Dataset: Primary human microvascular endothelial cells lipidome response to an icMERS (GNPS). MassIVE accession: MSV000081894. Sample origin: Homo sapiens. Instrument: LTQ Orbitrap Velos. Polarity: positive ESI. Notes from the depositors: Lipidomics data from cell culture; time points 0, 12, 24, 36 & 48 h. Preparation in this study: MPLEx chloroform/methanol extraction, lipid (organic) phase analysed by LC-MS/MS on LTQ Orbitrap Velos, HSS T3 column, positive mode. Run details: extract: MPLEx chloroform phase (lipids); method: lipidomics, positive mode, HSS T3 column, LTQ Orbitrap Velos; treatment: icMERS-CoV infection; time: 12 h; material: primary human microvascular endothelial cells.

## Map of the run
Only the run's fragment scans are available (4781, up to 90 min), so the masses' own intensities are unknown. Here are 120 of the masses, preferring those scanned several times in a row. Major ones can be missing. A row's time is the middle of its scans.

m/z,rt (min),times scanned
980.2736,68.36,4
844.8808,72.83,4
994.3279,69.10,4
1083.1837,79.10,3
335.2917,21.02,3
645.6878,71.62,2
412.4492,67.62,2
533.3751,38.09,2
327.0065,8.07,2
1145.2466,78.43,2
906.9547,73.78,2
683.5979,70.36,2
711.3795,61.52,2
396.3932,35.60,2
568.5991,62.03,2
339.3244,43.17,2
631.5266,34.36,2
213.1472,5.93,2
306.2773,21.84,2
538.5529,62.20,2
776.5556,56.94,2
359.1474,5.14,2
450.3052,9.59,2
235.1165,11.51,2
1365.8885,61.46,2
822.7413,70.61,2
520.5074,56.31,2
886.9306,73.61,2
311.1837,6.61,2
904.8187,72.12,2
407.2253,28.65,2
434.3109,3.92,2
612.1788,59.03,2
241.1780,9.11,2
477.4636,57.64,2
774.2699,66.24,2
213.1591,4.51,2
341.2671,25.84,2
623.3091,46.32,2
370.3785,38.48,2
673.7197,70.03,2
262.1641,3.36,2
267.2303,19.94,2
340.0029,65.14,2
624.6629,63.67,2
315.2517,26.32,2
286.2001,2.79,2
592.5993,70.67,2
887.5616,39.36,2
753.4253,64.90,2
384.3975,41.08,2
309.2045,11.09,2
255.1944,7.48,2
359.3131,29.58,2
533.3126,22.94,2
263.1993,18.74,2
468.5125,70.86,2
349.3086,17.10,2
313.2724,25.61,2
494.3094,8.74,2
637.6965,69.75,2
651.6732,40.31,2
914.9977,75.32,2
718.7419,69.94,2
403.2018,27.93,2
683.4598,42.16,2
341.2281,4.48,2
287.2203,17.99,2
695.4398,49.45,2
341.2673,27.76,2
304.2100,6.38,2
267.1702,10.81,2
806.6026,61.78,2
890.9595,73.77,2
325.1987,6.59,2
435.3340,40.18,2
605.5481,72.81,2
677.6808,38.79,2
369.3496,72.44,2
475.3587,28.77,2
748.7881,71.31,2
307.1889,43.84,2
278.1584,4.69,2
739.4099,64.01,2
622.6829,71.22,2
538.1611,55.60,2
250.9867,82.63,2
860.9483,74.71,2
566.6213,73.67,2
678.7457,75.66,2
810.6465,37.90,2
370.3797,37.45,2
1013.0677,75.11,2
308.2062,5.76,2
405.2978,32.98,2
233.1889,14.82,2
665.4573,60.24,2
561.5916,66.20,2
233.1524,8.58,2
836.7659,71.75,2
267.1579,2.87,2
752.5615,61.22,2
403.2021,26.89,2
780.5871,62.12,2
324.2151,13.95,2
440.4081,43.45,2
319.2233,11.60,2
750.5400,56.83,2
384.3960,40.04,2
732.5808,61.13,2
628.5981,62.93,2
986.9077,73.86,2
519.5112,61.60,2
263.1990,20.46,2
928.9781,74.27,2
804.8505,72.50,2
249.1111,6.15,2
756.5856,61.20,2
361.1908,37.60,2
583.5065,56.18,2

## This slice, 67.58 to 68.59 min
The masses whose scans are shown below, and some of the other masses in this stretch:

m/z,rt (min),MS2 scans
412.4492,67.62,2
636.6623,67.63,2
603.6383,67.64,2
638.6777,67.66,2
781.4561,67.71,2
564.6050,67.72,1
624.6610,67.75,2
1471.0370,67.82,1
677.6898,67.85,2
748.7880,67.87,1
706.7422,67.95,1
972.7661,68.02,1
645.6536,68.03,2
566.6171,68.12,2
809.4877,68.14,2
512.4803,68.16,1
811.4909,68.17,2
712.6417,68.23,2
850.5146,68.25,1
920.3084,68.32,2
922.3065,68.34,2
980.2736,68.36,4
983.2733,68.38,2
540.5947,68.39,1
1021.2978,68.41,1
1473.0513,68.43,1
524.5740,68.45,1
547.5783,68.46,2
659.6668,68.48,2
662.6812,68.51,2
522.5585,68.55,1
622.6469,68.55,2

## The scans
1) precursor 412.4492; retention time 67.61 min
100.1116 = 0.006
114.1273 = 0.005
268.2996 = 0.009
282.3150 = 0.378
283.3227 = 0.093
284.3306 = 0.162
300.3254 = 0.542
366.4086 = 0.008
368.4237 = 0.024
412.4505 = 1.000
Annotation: Ion C27H58NO+, likely [M]+ of C27H58NO; structure open. Likely class: Organonitrogen compounds.
Peak formulas, by exact mass: 412.4505 = C27H58NO+ precursor; 368.4237 = C25H54N+ (loss of C2H4O); 300.3254 = C19H42NO+; 284.3306 = C19H42N+; 282.3150 = C19H40N+

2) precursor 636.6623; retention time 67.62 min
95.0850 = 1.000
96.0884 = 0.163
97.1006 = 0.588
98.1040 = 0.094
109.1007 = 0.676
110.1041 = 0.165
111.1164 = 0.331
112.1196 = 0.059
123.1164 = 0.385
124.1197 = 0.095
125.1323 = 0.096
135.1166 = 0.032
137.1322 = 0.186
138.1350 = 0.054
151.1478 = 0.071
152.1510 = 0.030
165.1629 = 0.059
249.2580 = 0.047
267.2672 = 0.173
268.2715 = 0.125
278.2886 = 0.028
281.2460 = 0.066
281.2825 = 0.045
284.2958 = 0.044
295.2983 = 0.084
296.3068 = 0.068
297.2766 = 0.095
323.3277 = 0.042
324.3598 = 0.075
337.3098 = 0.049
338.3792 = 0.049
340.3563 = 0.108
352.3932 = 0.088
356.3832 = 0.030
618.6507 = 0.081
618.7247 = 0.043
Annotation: Composition C42H86NO2+; not identified further.
Peak formulas, by exact mass: 618.6507 = C42H84NO+ (loss of H2O); 352.3932 = C24H50N+; 340.3563 = C22H46NO+; 337.3098 = C22H41O2+; 324.3598 = C22H46N+; 297.2766 = C19H37O2+; 295.2983 = C20H39O+; 281.2825 = C19H37O+; 281.2460 = C18H33O2+; 267.2672 = C18H35O+; 249.2580 = C18H33+; 165.1629 = C12H21+; 151.1478 = C11H19+; 137.1322 = C10H17+; 125.1323 = C9H17+; 123.1164 = C9H15+; 111.1164 = C8H15+; 109.1007 = C8H13+; 97.1006 = C7H13+; 95.0850 = C7H11+

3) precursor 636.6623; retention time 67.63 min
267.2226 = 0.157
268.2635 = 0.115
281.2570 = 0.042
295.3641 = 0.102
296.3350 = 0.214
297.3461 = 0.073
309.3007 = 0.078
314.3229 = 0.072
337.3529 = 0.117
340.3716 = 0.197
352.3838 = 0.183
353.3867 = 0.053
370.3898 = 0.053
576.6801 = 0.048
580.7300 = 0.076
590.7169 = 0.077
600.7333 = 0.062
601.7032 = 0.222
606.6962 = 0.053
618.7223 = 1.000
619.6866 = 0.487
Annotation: Ion formula probably C42H86NO2+.

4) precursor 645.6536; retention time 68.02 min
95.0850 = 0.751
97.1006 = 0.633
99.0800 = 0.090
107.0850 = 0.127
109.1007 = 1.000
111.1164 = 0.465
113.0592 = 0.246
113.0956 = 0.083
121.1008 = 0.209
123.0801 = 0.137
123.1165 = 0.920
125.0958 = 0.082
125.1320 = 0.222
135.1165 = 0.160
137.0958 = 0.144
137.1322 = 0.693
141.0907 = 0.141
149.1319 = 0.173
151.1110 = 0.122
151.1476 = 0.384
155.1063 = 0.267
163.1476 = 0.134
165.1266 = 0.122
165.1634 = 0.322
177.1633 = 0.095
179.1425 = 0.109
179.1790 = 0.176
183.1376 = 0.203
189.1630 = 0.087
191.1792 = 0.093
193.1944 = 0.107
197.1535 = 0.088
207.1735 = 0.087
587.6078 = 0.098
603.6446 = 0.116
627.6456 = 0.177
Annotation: Ion formula probably C44H85O2+.
Peak formulas, by exact mass: 603.6446 = C42H83O+ (loss of C2H2O); 587.6078 = C41H79O+ (loss of C3H6O); 207.1735 = C14H23O+; 197.1535 = C12H21O2+; 193.1944 = C14H25+; 191.1792 = C14H23+; 189.1630 = C14H21+; 183.1376 = C11H19O2+; 179.1790 = C13H23+; 179.1425 = C12H19O+; 177.1633 = C13H21+; 165.1634 = C12H21+; 165.1266 = C11H17O+; 163.1476 = C12H19+; 155.1063 = C9H15O2+; 151.1476 = C11H19+; 151.1110 = C10H15O+; 149.1319 = C11H17+; 141.0907 = C8H13O2+; 137.1322 = C10H17+; 137.0958 = C9H13O+; 135.1165 = C10H15+; 125.1320 = C9H17+; 125.0958 = C8H13O+; 123.1165 = C9H15+; 123.0801 = C8H11O+; 121.1008 = C9H13+; 113.0956 = C7H13O+; 113.0592 = C6H9O2+; 111.1164 = C8H15+; 109.1007 = C8H13+; 107.0850 = C8H11+; 99.0800 = C6H11O+; 97.1006 = C7H13+; 95.0850 = C7H11+

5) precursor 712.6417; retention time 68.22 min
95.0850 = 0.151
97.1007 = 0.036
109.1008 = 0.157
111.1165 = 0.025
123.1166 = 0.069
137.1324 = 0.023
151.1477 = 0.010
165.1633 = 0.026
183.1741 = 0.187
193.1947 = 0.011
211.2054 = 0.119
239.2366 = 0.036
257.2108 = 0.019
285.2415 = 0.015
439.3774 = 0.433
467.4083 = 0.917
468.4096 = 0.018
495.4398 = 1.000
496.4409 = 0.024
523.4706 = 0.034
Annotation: Level 3: TG 40:0 | C43H82O6 | [M+NH4]+.
Peak formulas, by exact mass: 495.4398 = C31H59O4+; 467.4083 = C29H55O4+; 439.3774 = C27H51O4+; 211.2054 = C14H27O+; 183.1741 = C12H23O+; 123.1166 = C9H15+; 109.1008 = C8H13+; 95.0850 = C7H11+

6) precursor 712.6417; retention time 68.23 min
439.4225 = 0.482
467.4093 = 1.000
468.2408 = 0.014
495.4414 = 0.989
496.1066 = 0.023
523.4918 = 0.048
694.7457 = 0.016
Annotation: Level 3: TG 40:0 | C43H82O6 | [M+NH4]+.
Peak formulas, by exact mass: 495.4414 = C31H59O4+; 467.4093 = C29H55O4+

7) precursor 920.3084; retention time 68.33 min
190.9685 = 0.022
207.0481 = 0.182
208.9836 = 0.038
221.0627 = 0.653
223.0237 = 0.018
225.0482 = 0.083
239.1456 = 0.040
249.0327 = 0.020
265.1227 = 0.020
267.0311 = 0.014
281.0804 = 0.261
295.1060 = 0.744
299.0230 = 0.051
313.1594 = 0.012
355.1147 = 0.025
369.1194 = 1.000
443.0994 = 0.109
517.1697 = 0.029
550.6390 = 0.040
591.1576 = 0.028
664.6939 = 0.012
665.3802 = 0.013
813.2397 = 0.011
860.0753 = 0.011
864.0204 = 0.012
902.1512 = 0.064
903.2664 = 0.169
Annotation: Likely siloxane background ion. This scan alone may not settle the call.

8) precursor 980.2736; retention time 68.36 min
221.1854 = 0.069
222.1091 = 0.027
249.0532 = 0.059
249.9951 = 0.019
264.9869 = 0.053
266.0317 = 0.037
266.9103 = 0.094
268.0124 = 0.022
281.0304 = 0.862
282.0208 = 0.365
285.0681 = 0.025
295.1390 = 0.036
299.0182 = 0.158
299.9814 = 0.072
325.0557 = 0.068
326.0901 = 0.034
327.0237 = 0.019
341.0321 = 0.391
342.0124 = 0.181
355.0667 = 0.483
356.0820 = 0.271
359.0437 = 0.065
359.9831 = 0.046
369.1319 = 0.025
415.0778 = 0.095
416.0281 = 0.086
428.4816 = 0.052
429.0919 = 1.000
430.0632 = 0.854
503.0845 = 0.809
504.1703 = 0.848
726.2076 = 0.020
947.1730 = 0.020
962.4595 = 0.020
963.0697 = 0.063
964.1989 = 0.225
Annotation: Likely siloxane background ion. This scan alone may not settle the call.

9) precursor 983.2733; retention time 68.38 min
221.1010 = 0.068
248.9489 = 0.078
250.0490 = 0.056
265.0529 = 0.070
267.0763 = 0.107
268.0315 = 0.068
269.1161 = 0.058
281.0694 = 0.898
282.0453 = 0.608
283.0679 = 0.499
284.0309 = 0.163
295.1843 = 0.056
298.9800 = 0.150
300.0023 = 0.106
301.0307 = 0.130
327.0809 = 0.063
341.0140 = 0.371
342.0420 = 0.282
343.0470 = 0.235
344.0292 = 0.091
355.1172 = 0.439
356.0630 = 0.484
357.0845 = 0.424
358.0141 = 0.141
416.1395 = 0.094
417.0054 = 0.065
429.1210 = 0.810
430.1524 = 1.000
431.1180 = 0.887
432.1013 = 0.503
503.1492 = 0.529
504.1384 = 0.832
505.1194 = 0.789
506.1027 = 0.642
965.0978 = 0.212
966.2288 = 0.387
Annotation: Likely siloxane background ion. This scan alone may not settle the call.

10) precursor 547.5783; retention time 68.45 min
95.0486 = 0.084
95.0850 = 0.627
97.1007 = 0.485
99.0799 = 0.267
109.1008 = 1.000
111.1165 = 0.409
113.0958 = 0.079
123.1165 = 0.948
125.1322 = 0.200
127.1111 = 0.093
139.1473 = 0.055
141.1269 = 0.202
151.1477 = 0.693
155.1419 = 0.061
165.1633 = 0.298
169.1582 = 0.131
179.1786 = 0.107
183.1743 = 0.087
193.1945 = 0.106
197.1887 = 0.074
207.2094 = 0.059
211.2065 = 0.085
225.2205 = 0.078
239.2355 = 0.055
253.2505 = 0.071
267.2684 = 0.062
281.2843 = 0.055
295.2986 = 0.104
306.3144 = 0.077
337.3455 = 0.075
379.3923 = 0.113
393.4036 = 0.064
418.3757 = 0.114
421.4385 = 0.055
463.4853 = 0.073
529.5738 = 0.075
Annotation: Ranked ion formulas (unconfirmed): C38H75O+, score 0.83. Top candidate: [M+H]+ of C38H74O. Assuming C38H75O+: fragment formulas: 463.4853 C32H63O+, 421.4385 C29H57O+, 379.3923 C26H51O+, 337.3455 C23H45O+, 295.2986 C20H39O+, 281.2843 C19H37O+, 267.2684 C18H35O+, 253.2505 C17H33O+, 239.2355 C16H31O+, 225.2205 C15H29O+, 207.2094 C15H27+, 197.1887 C13H25O+, 193.1945 C14H25+, 183.1743 C12H23O+, 179.1786 C13H23+, 169.1582 C11H21O+, 165.1633 C12H21+, 155.1419 C10H19O+, 151.1477 C11H19+, 141.1269 C9H17O+, 139.1473 C10H19+, 127.1111 C8H15O+, 125.1322 C9H17+, 123.1165 C9H15+, 113.0958 C7H13O+, 111.1165 C8H15+, 109.1008 C8H13+, 99.0799 C6H11O+, 97.1007 C7H13+, 95.0850 C7H11+. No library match.

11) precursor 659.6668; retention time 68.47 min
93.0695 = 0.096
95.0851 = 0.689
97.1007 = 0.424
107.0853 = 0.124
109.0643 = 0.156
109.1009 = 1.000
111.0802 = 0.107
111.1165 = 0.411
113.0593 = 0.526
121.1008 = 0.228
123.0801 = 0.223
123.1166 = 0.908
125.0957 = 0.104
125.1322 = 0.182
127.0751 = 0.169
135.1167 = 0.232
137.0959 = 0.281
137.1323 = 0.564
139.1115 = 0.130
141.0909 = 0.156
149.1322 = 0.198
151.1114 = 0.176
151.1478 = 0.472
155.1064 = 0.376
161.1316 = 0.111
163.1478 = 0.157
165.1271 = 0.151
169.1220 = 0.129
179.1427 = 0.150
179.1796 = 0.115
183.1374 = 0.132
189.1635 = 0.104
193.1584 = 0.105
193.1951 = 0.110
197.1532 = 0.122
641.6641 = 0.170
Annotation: Ranked ion formulas (unconfirmed): C45H87O2+, score 0.88. Assuming C45H87O2+: fragments: 197.1532 C12H21O2+, 193.1951 C14H25+, 193.1584 C13H21O+, 189.1635 C14H21+, 183.1374 C11H19O2+, 179.1796 C13H23+, 179.1427 C12H19O+, 169.1220 C10H17O2+, 165.1271 C11H17O+, 163.1478 C12H19+, 161.1316 C12H17+, 155.1064 C9H15O2+, 151.1478 C11H19+, 151.1114 C10H15O+, 149.1322 C11H17+, 141.0909 C8H13O2+, 139.1115 C9H15O+, 137.1323 C10H17+, 137.0959 C9H13O+, 135.1167 C10H15+, 127.0751 C7H11O2+, 125.1322 C9H17+, 125.0957 C8H13O+, 123.1166 C9H15+, 123.0801 C8H11O+, 121.1008 C9H13+, 113.0593 C6H9O2+, 111.1165 C8H15+, 111.0802 C7H11O+, 109.1009 C8H13+, 109.0643 C7H9O+, 107.0853 C8H11+, 97.1007 C7H13+, 95.0851 C7H11+, 93.0695 C7H9+. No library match.

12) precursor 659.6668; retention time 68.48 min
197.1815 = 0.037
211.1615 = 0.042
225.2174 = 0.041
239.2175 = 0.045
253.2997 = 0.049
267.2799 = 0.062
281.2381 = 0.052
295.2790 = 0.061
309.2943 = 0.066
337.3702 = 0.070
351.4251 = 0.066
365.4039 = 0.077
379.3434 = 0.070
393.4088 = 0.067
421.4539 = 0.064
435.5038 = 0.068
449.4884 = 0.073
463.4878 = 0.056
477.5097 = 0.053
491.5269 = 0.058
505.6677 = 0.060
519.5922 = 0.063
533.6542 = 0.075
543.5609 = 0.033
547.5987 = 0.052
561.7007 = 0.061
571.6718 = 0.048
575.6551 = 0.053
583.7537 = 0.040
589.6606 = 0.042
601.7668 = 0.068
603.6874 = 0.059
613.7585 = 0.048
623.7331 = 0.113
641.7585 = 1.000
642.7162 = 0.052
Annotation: Ion formula probably C45H87O2+. Another ion of the same compound would help confirm this. Some main peaks are unassigned, so the spectrum may be mixed.

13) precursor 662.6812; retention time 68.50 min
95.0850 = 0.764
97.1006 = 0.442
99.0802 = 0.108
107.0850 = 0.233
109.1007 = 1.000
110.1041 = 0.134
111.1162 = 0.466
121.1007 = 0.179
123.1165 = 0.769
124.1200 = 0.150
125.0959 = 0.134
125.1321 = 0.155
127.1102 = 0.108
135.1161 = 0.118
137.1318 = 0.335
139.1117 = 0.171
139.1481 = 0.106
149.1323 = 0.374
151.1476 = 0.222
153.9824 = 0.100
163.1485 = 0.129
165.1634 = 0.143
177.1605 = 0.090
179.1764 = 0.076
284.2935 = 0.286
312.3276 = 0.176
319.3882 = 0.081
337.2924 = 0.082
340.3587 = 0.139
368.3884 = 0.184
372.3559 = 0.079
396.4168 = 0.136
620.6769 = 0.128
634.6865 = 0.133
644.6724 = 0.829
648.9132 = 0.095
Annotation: Mass differences fit H2O to 644.6724, CO to 634.6865. Fragments with one fitting formula: 165.1634 C12H21+, 163.1485 C12H19+, 151.1476 C11H19+, 149.1323 C11H17+, 139.1481 C10H19+, 139.1117 C9H15O+, 137.1318 C10H17+, 135.1161 C10H15+, 125.1321 C9H17+, 125.0959 C8H13O+, 123.1165 C9H15+, 121.1007 C9H13+, 111.1162 C8H15+, 109.1007 C8H13+, 107.0850 C8H11+, 99.0802 C6H11O+, 97.1006 C7H13+, 95.0850 C7H11+. No formula scored well. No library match.

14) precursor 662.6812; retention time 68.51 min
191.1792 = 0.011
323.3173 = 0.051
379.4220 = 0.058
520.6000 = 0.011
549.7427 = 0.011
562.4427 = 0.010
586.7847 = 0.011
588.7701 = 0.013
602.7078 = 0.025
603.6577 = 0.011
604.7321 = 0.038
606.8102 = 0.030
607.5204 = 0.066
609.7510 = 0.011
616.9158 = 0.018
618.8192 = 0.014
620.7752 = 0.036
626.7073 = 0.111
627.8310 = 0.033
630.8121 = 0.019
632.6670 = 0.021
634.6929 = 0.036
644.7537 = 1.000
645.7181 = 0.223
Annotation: Likely inorganic or metal-containing ion.

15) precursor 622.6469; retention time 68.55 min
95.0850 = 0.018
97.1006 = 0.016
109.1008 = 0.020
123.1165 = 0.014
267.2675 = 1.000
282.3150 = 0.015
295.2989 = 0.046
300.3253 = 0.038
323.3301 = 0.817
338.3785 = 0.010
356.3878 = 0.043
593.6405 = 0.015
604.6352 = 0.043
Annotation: Ion formula probably C41H84NO2+.
Peak formulas, by exact mass: 604.6352 = C41H82NO+ (loss of H2O); 356.3878 = C23H50NO+; 323.3301 = C22H43O+; 295.2989 = C20H39O+; 267.2675 = C18H35O+

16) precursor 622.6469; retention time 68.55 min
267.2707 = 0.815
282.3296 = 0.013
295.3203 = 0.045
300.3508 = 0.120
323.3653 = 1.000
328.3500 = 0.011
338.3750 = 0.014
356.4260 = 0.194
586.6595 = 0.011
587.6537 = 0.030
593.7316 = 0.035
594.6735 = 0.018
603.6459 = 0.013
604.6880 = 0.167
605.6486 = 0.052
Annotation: Ion formula probably C41H84NO2+. This scan alone may not settle the call.

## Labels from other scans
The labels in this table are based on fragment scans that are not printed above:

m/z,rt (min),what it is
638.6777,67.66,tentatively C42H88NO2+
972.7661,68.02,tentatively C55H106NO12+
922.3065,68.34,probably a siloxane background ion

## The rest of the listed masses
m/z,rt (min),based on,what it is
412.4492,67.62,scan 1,probably C27H58NO [M]+
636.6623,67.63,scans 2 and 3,C42H86NO2+
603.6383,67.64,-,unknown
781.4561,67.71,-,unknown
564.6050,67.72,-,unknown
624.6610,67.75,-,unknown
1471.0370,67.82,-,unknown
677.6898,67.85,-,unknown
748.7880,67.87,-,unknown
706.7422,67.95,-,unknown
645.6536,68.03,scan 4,tentatively C44H85O2+
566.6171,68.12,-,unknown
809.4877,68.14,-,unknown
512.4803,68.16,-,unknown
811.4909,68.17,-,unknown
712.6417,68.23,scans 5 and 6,"TG 40:0, C43H82O6 [M+NH4]+"
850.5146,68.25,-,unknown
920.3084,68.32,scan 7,probably a siloxane background ion
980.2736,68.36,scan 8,probably a siloxane background ion
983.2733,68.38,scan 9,probably a siloxane background ion
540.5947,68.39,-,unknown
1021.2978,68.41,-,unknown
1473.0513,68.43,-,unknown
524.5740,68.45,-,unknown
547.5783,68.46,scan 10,unknown
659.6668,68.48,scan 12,tentatively C45H87O2+ (the spectrum may be mixed)
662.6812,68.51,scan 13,unknown
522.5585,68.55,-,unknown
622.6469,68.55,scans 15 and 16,tentatively C41H84NO2+